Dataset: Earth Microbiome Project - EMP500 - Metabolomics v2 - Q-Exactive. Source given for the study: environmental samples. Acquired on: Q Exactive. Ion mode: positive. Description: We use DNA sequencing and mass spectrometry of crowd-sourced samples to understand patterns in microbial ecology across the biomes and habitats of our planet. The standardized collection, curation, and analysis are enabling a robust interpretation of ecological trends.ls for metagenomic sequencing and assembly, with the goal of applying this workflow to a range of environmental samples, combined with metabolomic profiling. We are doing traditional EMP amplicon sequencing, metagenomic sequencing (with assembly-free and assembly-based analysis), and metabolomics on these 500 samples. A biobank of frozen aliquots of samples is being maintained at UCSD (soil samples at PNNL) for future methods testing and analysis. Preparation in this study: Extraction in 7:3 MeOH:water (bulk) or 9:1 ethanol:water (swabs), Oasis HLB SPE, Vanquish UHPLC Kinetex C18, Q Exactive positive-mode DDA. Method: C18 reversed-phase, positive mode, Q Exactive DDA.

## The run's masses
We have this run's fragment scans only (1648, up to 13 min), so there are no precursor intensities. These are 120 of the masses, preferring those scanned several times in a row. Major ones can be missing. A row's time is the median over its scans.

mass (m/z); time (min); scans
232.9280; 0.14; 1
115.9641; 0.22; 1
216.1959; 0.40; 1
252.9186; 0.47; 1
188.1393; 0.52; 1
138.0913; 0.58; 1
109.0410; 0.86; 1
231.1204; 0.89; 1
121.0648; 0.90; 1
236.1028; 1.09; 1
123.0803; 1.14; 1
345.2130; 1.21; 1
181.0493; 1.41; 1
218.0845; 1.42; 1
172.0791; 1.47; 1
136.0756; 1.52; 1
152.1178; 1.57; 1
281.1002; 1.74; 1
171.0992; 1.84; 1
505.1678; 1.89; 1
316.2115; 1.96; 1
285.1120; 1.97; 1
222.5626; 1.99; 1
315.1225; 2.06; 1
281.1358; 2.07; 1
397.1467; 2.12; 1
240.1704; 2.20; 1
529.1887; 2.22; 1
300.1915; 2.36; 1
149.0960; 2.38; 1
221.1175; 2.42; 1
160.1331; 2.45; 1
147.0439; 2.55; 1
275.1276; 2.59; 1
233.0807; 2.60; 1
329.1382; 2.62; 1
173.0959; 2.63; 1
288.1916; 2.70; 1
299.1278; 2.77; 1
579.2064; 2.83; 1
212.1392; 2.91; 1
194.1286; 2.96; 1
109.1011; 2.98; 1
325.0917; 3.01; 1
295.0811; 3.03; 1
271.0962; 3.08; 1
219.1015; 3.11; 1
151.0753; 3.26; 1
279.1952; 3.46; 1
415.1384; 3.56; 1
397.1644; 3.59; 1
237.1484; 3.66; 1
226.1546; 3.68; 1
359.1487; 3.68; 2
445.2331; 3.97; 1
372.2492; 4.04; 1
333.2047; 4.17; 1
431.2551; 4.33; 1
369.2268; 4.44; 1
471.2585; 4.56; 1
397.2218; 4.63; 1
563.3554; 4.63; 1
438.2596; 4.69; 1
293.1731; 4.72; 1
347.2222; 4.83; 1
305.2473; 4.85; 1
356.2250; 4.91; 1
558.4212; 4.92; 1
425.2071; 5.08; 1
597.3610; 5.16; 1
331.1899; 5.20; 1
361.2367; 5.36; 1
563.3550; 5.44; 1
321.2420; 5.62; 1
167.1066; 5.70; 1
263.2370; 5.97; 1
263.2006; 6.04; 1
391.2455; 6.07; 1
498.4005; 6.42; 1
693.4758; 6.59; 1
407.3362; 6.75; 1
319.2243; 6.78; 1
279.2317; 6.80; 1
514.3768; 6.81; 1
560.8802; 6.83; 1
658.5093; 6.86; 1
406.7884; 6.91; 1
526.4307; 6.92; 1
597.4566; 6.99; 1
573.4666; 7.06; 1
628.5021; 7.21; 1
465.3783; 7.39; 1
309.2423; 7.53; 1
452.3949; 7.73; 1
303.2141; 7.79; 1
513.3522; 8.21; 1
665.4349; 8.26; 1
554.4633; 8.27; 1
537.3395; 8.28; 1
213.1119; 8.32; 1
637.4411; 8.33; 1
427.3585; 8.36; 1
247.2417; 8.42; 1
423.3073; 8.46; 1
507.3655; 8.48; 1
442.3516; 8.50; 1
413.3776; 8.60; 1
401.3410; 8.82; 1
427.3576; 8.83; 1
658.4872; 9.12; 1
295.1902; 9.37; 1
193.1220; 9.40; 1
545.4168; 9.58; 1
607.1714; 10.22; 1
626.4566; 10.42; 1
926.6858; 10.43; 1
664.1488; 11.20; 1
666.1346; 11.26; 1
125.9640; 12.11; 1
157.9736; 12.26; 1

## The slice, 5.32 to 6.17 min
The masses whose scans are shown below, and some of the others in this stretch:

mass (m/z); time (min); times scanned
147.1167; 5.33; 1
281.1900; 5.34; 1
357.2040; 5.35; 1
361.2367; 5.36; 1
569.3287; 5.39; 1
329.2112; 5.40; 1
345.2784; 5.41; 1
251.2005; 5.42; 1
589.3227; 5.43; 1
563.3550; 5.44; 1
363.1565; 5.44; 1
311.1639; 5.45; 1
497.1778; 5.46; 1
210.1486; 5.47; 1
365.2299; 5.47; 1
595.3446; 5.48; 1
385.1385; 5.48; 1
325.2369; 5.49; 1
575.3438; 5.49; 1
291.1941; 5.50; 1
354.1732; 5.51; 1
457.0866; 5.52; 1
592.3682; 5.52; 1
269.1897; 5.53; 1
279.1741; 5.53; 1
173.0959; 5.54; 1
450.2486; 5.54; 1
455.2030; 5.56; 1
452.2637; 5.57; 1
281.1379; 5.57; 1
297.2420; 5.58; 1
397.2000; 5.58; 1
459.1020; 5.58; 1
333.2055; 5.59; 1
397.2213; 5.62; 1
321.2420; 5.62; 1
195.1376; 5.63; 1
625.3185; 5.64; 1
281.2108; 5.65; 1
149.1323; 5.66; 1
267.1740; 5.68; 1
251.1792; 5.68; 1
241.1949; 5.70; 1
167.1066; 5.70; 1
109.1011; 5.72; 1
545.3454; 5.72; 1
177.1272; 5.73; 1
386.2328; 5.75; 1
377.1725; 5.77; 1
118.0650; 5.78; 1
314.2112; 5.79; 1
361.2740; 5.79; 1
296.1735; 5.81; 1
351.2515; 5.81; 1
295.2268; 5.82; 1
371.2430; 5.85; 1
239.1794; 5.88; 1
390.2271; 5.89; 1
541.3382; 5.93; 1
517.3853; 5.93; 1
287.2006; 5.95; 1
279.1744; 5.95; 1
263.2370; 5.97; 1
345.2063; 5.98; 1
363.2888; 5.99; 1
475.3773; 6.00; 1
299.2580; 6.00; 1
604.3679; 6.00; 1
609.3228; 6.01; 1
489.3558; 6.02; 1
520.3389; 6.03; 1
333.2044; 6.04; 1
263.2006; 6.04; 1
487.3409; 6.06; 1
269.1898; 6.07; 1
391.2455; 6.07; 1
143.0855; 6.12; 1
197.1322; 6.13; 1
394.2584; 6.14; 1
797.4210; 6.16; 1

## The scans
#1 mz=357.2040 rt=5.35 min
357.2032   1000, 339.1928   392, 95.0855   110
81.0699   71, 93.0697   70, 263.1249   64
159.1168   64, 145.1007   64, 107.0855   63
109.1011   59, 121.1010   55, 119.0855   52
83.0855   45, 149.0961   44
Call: Ion formula probably C20H30NaO4+. This scan alone may not settle the call.
Peak assignments:
357.2032: C20H30NaO4+ precursor
339.1928: C20H28NaO3+ (H2O lost)
263.1249: C13H20NaO4+ (C7H10 lost)
159.1168: C12H15+
149.0961: C10H13O+
145.1007: C11H13+
121.1010: C9H13+
119.0855: C9H11+
109.1011: C8H13+
107.0855: C8H11+
95.0855: C7H11+
93.0697: C7H9+
83.0855: C6H11+
81.0699: C6H9+
Possible structures for C20H30O4 [M+Na]+ (probability):
CC(C)C1(O)C=C2C(=O)CC3C(C)(C(=O)O)CCCC3(C)C2CC1 24%
other 76%

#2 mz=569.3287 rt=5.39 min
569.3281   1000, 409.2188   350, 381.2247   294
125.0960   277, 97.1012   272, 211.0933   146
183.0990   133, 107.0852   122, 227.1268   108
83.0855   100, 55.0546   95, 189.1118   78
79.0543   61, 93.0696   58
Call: Ion formula probably C28H50NaO10+.
Peak assignments:
569.3281: C28H50NaO10+ precursor
409.2188: C20H34NaO7+
381.2247: C19H34NaO6+
227.1268: C12H19O4+
211.0933: C9H16NaO4+
189.1118: C9H17O4+
183.0990: C8H16NaO3+
125.0960: C8H13O+
107.0852: C8H11+
97.1012: C7H13+
93.0696: C7H9+
83.0855: C6H11+
79.0543: C6H7+
55.0546: C4H7+

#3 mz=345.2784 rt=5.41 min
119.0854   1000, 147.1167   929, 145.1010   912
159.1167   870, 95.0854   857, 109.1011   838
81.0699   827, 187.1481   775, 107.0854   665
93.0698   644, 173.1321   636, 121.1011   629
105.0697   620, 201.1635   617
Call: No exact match. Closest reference: a known compound, CC(C=O)=CCCC(C)C1CCC(C)C12CC=C(C)C(O)C2 ([M+H-H2O]+ 287.2369), shifted by +58.0419 (+C3H6O). Ion formula C23H37O2+. Treat the relationship as a lead only.
Peak assignments:
201.1635: C15H21+
187.1481: C14H19+
173.1321: C13H17+
159.1167: C12H15+
147.1167: C11H15+
145.1010: C11H13+
121.1011: C9H13+
119.0854: C9H11+
109.1011: C8H13+
107.0854: C8H11+
105.0697: C8H9+
95.0854: C7H11+
93.0698: C7H9+
81.0699: C6H9+

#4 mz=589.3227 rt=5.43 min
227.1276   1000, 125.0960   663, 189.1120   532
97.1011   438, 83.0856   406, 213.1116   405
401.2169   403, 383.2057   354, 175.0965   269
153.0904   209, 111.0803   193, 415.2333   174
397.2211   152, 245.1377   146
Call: Ion formula probably C29H49O12+.
Peak assignments:
415.2333: C21H35O8+
401.2169: C20H33O8+
397.2211: C21H33O7+
383.2057: C20H31O7+
245.1377: C12H21O5+
227.1276: C12H19O4+
213.1116: C11H17O4+
189.1120: C9H17O4+
175.0965: C8H15O4+
153.0904: C9H13O2+
125.0960: C8H13O+
111.0803: C7H11O+
97.1011: C7H13+
83.0856: C6H11+

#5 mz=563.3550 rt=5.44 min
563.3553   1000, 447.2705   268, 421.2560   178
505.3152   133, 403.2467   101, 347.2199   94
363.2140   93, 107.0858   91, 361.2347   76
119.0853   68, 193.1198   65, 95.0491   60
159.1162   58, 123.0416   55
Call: Ion formula probably C30H52NaO8+.
Peak assignments:
563.3553: C30H52NaO8+ precursor
447.2705: C24H40NaO6+
421.2560: C22H38NaO6+
363.2140: C19H32NaO5+
361.2347: C20H34NaO4+
347.2199: C19H32NaO4+
193.1198: C10H18NaO2+
159.1162: C12H15+
123.0416: C5H8NaO2+
119.0853: C9H11+
107.0858: C8H11+
95.0491: C6H7O+

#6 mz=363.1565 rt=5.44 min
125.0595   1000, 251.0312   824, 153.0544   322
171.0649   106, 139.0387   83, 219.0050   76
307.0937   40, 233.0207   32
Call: Ion C16H28O7P+, likely [M+H]+ of C16H27O7P; structure open. Class: Organic phosphoric acids and derivatives.
Peak assignments:
251.0312: C8H12O7P+
219.0050: C7H8O6P+
171.0649: C8H11O4+
153.0544: C8H9O3+
139.0387: C7H7O3+
125.0595: C7H9O2+

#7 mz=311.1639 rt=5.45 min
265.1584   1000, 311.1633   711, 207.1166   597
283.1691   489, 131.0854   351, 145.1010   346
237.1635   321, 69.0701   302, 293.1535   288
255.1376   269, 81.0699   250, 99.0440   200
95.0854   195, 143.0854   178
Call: Composition C20H23O3+; not identified further.
Peak assignments:
311.1633: C20H23O3+ precursor
293.1535: C20H21O2+ (H2O lost)
283.1691: C19H23O2+ (CO lost)
265.1584: C19H21O+ (CH2O2 lost)
255.1376: C17H19O2+ (C3H4O lost)
237.1635: C18H21+ (C2H2O3 lost)
207.1166: C16H15+
145.1010: C11H13+
143.0854: C11H11+
131.0854: C10H11+
99.0440: C5H7O2+
95.0854: C7H11+
81.0699: C6H9+
69.0701: C5H9+

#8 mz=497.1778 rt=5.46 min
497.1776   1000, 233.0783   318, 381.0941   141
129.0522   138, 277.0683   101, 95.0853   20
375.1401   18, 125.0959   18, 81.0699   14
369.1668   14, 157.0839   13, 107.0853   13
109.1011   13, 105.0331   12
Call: Ion formula probably C25H30NaO9+. This scan alone may not settle the call.
Peak assignments:
497.1776: C25H30NaO9+ precursor
381.0941: C19H18NaO7+
375.1401: C18H24NaO7+
369.1668: C20H26NaO5+
277.0683: C12H14NaO6+
233.0783: C11H14NaO4+
157.0839: C6H14NaO3+
129.0522: C4H10NaO3+
125.0959: C8H13O+
109.1011: C8H13+
107.0853: C8H11+
95.0853: C7H11+
81.0699: C6H9+

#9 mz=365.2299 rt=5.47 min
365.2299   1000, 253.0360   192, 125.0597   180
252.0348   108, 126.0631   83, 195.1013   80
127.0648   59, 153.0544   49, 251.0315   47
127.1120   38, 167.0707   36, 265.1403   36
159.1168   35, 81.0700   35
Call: Ion formula probably C19H34NaO5+. This scan alone may not settle the call.
Peak assignments:
365.2299: C19H34NaO5+ precursor
265.1403: C13H22NaO4+
195.1013: C11H15O3+
167.0707: C9H11O3+
159.1168: C12H15+
153.0544: C8H9O3+
127.1120: C8H15O+
125.0597: C7H9O2+
81.0700: C6H9+

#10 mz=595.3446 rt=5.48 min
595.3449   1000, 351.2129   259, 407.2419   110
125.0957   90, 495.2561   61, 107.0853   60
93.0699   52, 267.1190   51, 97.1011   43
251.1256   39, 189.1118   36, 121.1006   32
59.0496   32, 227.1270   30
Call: Ion C30H52NaO10+, likely [M+Na]+ of C30H52O10; structure open. This scan alone may not settle the call.
Peak assignments:
595.3449: C30H52NaO10+ precursor
495.2561: C24H40NaO9+
407.2419: C23H35O6+
351.2129: C18H32NaO5+
251.1256: C12H20NaO4+
227.1270: C12H19O4+
189.1118: C9H17O4+
125.0957: C8H13O+
121.1006: C9H13+
107.0853: C8H11+
97.1011: C7H13+
93.0699: C7H9+
59.0496: C3H7O+

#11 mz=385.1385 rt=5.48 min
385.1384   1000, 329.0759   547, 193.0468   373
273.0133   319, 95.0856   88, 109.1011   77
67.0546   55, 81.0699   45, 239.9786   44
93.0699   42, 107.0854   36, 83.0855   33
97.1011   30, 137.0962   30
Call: Appears at about the same time as scan 6, and together they fit one molecule, C16H27O7P, as [M+H]+ there and [M+Na]+ here. That would make the ion C16H27NaO7P+.
Peak assignments:
385.1384: C16H27NaO7P+ precursor
329.0759: C12H19NaO7P+ (C4H8 lost)
273.0133: C8H11NaO7P+
193.0468: C8H10NaO4+
137.0962: C9H13O+
109.1011: C8H13+
107.0854: C8H11+
97.1011: C7H13+
95.0856: C7H11+
93.0699: C7H9+
83.0855: C6H11+
81.0699: C6H9+
67.0546: C5H7+
Possible structures for C16H27O7P [M+Na]+ (probability):
CCCCOP(=O)(OCCCC)Oc1cc(OC)c(O)c(OC)c1 (in silico) 12%
CCCCOP(=O)(OCCCC)Oc1cc(O)c(OC)c(OC)c1 (in silico) 4%
other 84%

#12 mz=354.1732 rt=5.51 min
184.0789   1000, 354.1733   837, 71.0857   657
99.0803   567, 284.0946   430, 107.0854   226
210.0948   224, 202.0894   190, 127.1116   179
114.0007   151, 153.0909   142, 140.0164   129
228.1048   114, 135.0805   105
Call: Formula C18H27NO4S ([M+H]+), rings plus double bonds: 6. No structure assigned.
Peak assignments:
354.1733: C18H28NO4S+ precursor
284.0946: C13H18NO4S+ (C5H10 lost)
228.1048: C11H18NO2S+
210.0948: C11H16NOS+
202.0894: C9H16NO2S+
184.0789: C9H14NOS+
153.0909: C9H13O2+
140.0164: C6H6NOS+
135.0805: C9H11O+
127.1116: C8H15O+
114.0007: C4H4NOS+
107.0854: C8H11+
99.0803: C6H11O+
71.0857: C5H11+

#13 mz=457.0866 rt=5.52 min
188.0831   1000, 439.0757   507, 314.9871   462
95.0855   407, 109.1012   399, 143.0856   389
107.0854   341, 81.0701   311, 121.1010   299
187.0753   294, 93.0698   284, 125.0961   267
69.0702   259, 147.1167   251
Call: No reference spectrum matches. Tentative formulas, best first: C13H21N4O12S+ 0.10. Precursor loses H2O to 439.0757. Low-mass fragments fit 147.1167 C11H15+, 143.0856 C11H11+, 125.0961 C8H13O+, 121.1010 C9H13+, 109.1012 C8H13+, 107.0854 C8H11+, 95.0855 C7H11+, 93.0698 C7H9+, 81.0701 C6H9+, 69.0702 C5H9+.

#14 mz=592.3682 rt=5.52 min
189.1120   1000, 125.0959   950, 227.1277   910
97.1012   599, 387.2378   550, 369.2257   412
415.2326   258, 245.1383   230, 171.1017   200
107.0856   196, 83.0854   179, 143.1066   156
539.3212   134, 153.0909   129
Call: Ion C29H54NO11+, likely [M+NH4]+ of C29H50O11; structure open.
Peak assignments:
539.3212: C29H47O9+ (2 H2O + NH3 lost)
415.2326: C21H35O8+
387.2378: C20H35O7+
369.2257: C20H33O6+
245.1383: C12H21O5+
227.1277: C12H19O4+
189.1120: C9H17O4+
171.1017: C9H15O3+
153.0909: C9H13O2+
143.1066: C8H15O2+
125.0959: C8H13O+
107.0856: C8H11+
97.1012: C7H13+
83.0854: C6H11+

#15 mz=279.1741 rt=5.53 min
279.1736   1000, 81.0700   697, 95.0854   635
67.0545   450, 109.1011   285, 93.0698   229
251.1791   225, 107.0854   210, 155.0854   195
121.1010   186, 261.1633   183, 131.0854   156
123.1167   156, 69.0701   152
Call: Composition C20H23O+; not identified further.
Peak assignments:
279.1736: C20H23O+ precursor
261.1633: C20H21+ (H2O lost)
251.1791: C19H23+ (CO lost)
155.0854: C12H11+
131.0854: C10H11+
123.1167: C9H15+
121.1010: C9H13+
109.1011: C8H13+
107.0854: C8H11+
95.0854: C7H11+
93.0698: C7H9+
81.0700: C6H9+
69.0701: C5H9+
67.0545: C5H7+

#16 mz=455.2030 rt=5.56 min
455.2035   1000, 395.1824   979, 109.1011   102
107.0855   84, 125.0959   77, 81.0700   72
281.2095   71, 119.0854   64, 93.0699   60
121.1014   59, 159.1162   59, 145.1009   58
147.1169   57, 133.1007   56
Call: Ion C24H32NaO7+, likely [M+Na]+ of C24H32O7; structure open. This ion alone may not settle the call.
Peak assignments:
455.2035: C24H32NaO7+ precursor
395.1824: C22H28NaO5+ (C2H4O2 lost)
159.1162: C12H15+
147.1169: C11H15+
145.1009: C11H13+
133.1007: C10H13+
125.0959: C8H13O+
121.1014: C9H13+
119.0854: C9H11+
109.1011: C8H13+
107.0855: C8H11+
93.0699: C7H9+
81.0700: C6H9+

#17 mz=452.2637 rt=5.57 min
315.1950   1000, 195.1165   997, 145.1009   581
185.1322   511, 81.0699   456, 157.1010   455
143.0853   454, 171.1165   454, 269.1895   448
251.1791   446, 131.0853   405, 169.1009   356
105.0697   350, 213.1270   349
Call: Ion C24H38NO7+, likely [M+NH4]+ of C24H34O7; structure open.
Peak assignments:
315.1950: C20H27O3+
269.1895: C19H25O+
213.1270: C15H17O+
195.1165: C15H15+
185.1322: C14H17+
171.1165: C13H15+
169.1009: C13H13+
157.1010: C12H13+
145.1009: C11H13+
143.0853: C11H11+
131.0853: C10H11+
105.0697: C8H9+
81.0699: C6H9+

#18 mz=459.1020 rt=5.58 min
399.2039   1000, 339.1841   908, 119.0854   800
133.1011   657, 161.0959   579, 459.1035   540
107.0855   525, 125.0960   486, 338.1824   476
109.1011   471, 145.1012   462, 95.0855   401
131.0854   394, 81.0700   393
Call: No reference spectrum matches. No confident formula. Low-mass fragments fit 145.1012 C11H13+, 133.1011 C10H13+, 131.0854 C10H11+, 125.0960 C8H13O+, 119.0854 C9H11+, 109.1011 C8H13+, 107.0855 C8H11+, 95.0855 C7H11+, 81.0700 C6H9+.

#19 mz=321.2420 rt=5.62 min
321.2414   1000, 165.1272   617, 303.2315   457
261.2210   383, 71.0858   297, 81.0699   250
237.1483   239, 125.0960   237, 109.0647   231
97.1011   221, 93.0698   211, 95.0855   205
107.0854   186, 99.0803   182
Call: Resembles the [M+H-2H2O]+ spectrum of 8-hydroxy-8-(3-octyloxiran-2-yl)octanoic acid (CCCCCCCCC1OC1C(O)CCCCCCC(=O)O, m/z 279.2319); the precursor differs by +C2H2O. Ion formula C20H33O3+. The formula is firmer than the structure.
Peak assignments:
321.2414: C20H33O3+ precursor
303.2315: C20H31O2+ (H2O lost)
261.2210: C18H29O+ (C2H4O2 lost)
237.1483: C14H21O3+ (C6H12 lost)
165.1272: C11H17O+
125.0960: C8H13O+
109.0647: C7H9O+
107.0854: C8H11+
99.0803: C6H11O+
97.1011: C7H13+
95.0855: C7H11+
93.0698: C7H9+
81.0699: C6H9+
71.0858: C5H11+

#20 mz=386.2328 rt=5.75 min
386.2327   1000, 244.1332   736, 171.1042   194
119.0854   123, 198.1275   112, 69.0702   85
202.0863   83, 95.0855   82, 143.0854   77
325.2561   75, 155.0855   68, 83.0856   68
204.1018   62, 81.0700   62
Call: Composition C23H32NO4+; not identified further.
Peak assignments:
386.2327: C23H32NO4+ precursor
244.1332: C15H18NO2+
204.1018: C12H14NO2+
202.0863: C12H12NO2+
198.1275: C14H16N+
171.1042: C12H13N+•
155.0855: C12H11+
143.0854: C11H11+
119.0854: C9H11+
95.0855: C7H11+
83.0856: C6H11+
81.0700: C6H9+
69.0702: C5H9+

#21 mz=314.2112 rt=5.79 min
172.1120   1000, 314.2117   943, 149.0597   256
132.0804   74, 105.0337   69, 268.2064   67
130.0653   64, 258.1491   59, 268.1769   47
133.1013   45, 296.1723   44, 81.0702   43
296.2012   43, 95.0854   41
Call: Composition C20H28NO2+; not identified further.
Peak assignments:
314.2117: C20H28NO2+ precursor
296.2012: C20H26NO+ (H2O lost)
268.2064: C19H26N+ (CH2O2 lost)
258.1491: C16H20NO2+ (C4H8 lost)
172.1120: C12H14N+
149.0597: C9H9O2+
133.1013: C10H13+
132.0804: C9H10N+
130.0653: C9H8N+
105.0337: C7H5O+
95.0854: C7H11+
81.0702: C6H9+

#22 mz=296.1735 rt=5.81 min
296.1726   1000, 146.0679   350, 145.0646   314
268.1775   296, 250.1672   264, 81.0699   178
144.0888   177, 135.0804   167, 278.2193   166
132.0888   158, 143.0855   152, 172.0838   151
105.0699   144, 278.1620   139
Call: Ion formula probably C20H23O2+. What was isolated is the M+1 isotope of that ion.

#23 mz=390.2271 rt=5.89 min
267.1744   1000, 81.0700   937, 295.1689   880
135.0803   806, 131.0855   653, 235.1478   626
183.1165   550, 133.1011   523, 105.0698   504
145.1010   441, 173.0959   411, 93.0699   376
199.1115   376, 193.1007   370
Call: Ion formula probably C22H32NO5+.
Peak assignments:
295.1689: C20H23O2+
267.1744: C19H23O+
199.1115: C14H15O+
193.1007: C15H13+
183.1165: C14H15+
173.0959: C12H13O+
145.1010: C11H13+
135.0803: C9H11O+
133.1011: C10H13+
131.0855: C10H11+
105.0698: C8H9+
93.0699: C7H9+
81.0700: C6H9+

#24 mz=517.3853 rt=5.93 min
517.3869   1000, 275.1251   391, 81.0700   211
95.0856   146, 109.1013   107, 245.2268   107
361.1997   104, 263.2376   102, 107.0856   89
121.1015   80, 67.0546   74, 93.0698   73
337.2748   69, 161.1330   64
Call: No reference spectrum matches. No confident formula. Low-mass fragments fit 121.1015 C9H13+, 109.1013 C8H13+, 107.0856 C8H11+, 95.0856 C7H11+, 93.0698 C7H9+, 81.0700 C6H9+, 67.0546 C5H7+.

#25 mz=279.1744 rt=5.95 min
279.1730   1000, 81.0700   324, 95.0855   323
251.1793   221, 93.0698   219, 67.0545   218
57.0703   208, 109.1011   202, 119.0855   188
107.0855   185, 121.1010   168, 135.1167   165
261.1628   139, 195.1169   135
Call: Composition C20H23O+; not identified further.
Peak assignments:
279.1730: C20H23O+ precursor
261.1628: C20H21+ (H2O lost)
251.1793: C19H23+ (CO lost)
195.1169: C15H15+ (C5H8O lost)
135.1167: C10H15+
121.1010: C9H13+
119.0855: C9H11+
109.1011: C8H13+
107.0855: C8H11+
95.0855: C7H11+
93.0698: C7H9+
81.0700: C6H9+
67.0545: C5H7+
57.0703: C4H9+

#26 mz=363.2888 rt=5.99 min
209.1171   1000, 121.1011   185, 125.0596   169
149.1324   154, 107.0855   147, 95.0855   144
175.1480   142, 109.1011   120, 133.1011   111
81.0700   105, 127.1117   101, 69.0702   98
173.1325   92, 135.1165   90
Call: Ion formula probably C23H39O3+. This scan alone may not settle the call.
Peak assignments:
209.1171: C12H17O3+
175.1480: C13H19+
173.1325: C13H17+
149.1324: C11H17+
135.1165: C10H15+
133.1011: C10H13+
127.1117: C8H15O+
125.0596: C7H9O2+
121.1011: C9H13+
109.1011: C8H13+
107.0855: C8H11+
95.0855: C7H11+
81.0700: C6H9+
69.0702: C5H9+

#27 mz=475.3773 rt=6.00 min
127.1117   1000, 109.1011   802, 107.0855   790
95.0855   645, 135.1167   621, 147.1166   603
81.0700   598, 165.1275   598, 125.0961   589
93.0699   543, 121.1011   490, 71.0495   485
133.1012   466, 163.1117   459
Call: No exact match. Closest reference: Panaxadiol, CC1(C)CCCC(C)(C2CCC3(C)C2C(O)CC2C4(C)CCC(O)C(C)(C)C4CCC23C)O1 ([M+H]+ 461.3989), shifted by +13.9793 (+O -H2). Likely C30H50O4, observed as [M+H]+. The scaffold is a hypothesis.
Peak assignments:
163.1117: C11H15O+
147.1166: C11H15+
135.1167: C10H15+
133.1012: C10H13+
127.1117: C8H15O+
121.1011: C9H13+
109.1011: C8H13+
107.0855: C8H11+
95.0855: C7H11+
93.0699: C7H9+
81.0700: C6H9+
71.0495: C4H7O+

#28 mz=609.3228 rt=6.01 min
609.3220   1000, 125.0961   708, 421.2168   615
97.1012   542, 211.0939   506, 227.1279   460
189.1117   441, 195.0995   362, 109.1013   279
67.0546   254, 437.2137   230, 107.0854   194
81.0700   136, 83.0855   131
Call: Ion formula probably C30H50NaO11+.
Peak assignments:
609.3220: C30H50NaO11+ precursor
437.2137: C21H34NaO8+
227.1279: C12H19O4+
211.0939: C9H16NaO4+
195.0995: C9H16NaO3+
189.1117: C9H17O4+
125.0961: C8H13O+
109.1013: C8H13+
107.0854: C8H11+
97.1012: C7H13+
83.0855: C6H11+
81.0700: C6H9+
67.0546: C5H7+

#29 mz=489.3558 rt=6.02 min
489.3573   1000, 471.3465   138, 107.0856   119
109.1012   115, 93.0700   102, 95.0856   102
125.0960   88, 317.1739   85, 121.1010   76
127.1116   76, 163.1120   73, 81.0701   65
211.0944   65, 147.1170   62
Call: Ion formula probably C30H49O5+. This scan alone may not settle the call.
Peak assignments:
489.3573: C30H49O5+ precursor
471.3465: C30H47O4+ (H2O lost)
317.1739: C19H25O4+
163.1120: C11H15O+
147.1170: C11H15+
127.1116: C8H15O+
125.0960: C8H13O+
121.1010: C9H13+
109.1012: C8H13+
107.0856: C8H11+
95.0856: C7H11+
93.0700: C7H9+
81.0701: C6H9+

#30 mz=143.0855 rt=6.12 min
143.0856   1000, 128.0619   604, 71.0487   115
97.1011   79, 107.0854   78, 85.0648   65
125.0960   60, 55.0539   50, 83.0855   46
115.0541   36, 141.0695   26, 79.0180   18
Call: Composition C11H11+; not identified further. This scan alone may not settle the call.
Peak assignments:
143.0856: C11H11+ precursor
128.0619: C10H8+•
115.0541: C9H7+ (C2H4 lost)
55.0539: C4H7+ (C7H4 lost)

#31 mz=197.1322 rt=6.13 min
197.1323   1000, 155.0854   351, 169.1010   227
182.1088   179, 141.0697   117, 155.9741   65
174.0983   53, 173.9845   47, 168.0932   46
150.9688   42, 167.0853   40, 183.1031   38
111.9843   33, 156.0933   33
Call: Composition C15H17+; not identified further.
Peak assignments:
197.1323: C15H17+ precursor
182.1088: C14H14+•
169.1010: C13H13+ (C2H4 lost)
168.0932: C13H12+•
167.0853: C13H11+ (C2H6 lost)
155.0854: C12H11+ (C3H6 lost)
141.0697: C11H9+ (C4H8 lost)
Possible structures (probability):
Lactarofulvene, C=C(C)C1=CC2=C(C=CC2=C)C(C)=CC1 as [M+H]+ 7%
C=C(C)C1C=C2C(CO)=CC=C2C(C)=CC1 as [M+H-H2O]+ 4%
2-(3,8-dimethylazulen-5-yl)propan-2-ol, Cc1ccc(C(C)(C)O)cc2c(C)ccc1-2 as [M+H-H2O]+ (in silico) 4%
other 85%

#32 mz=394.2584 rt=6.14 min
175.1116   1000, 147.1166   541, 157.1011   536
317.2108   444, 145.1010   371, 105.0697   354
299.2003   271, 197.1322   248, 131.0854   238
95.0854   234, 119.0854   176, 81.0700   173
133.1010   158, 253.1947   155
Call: Composition C22H36NO5+; not identified further.
Peak assignments:
317.2108: C20H29O3+ (C2H7NO2 lost)
299.2003: C20H27O2+
253.1947: C19H25+
197.1322: C15H17+
175.1116: C12H15O+
157.1011: C12H13+
147.1166: C11H15+
145.1010: C11H13+
133.1010: C10H13+
131.0854: C10H11+
119.0854: C9H11+
105.0697: C8H9+
95.0854: C7H11+
81.0700: C6H9+

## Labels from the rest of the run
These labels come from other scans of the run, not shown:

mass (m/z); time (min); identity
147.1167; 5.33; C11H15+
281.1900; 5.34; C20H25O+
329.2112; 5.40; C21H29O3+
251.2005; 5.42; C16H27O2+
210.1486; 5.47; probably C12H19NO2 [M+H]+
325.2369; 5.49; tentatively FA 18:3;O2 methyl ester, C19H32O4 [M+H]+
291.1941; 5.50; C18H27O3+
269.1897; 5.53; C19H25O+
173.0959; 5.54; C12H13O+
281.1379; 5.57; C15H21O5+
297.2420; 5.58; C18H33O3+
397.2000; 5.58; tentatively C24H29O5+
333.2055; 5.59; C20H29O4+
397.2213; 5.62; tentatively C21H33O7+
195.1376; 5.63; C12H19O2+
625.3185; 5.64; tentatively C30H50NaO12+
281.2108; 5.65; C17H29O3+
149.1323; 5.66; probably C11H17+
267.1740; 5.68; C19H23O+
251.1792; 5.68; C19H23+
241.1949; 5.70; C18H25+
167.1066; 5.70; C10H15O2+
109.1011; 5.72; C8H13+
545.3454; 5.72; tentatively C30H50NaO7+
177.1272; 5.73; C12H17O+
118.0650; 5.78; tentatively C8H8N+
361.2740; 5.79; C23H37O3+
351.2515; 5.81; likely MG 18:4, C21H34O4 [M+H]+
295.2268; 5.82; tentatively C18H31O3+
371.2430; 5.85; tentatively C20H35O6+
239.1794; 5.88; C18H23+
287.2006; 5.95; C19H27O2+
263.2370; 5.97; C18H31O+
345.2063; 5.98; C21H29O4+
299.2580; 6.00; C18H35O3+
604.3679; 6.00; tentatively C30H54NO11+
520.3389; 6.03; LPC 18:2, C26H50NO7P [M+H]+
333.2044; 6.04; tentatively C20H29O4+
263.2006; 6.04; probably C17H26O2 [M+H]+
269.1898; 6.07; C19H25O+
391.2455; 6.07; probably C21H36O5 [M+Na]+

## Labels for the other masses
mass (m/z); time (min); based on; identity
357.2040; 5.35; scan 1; tentatively C20H30NaO4+
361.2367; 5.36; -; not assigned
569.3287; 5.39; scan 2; tentatively C28H50NaO10+
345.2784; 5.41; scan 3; C23H37O2+
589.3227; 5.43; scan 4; tentatively C29H49O12+
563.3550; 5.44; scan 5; tentatively C30H52NaO8+
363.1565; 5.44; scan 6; probably C16H27O7P [M+H]+
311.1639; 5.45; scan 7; C20H23O3+
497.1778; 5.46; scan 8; tentatively C25H30NaO9+
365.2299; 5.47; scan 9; tentatively C19H34NaO5+
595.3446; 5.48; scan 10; probably C30H52O10 [M+Na]+
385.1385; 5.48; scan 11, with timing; probably [M+Na]+ of the molecule that gives 363.1565 (C16H27O7P)
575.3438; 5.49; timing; probably [M+H]+ of the molecule that gives 592.3682 (C29H50O11)
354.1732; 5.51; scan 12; probably C18H27NO4S [M+H]+
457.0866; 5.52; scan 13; not assigned
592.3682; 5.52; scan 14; probably C29H50O11 [M+NH4]+
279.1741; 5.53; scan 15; C20H23O+
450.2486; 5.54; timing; probably [M+NH4]+ of the molecule that gives 455.2030 (C24H32O7)
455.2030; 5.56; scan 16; probably C24H32O7 [M+Na]+
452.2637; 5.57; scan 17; probably C24H34O7 [M+NH4]+
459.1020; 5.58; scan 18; not assigned
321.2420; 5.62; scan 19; C20H33O3+
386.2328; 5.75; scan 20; C23H32NO4+
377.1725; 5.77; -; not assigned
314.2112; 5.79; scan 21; C20H28NO2+
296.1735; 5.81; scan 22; perhaps an isotope peak of C20H23O2+
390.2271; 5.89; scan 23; tentatively C22H32NO5+
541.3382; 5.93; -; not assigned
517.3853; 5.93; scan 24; not assigned
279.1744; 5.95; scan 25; C20H23O+
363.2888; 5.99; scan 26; tentatively C23H39O3+
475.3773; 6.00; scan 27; probably C30H50O4 [M+H]+
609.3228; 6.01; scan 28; tentatively C30H50NaO11+
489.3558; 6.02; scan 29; tentatively C30H49O5+
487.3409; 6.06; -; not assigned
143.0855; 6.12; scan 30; probably C11H11+
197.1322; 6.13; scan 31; C15H17+
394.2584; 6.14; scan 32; C22H36NO5+
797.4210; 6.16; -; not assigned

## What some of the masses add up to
- At 5.44 min, 2 masses probably come from one molecule, C16H27O7P: 363.1565 [M+H]+ and 385.1385 [M+Na]+.
- At 5.52 min, 2 masses probably come from one molecule, C29H50O11: 592.3682 [M+NH4]+ and 575.3438 [M+H]+.
- At 5.56 min, 2 masses probably come from one molecule, C24H32O7: 455.2030 [M+Na]+ and 450.2486 [M+NH4]+.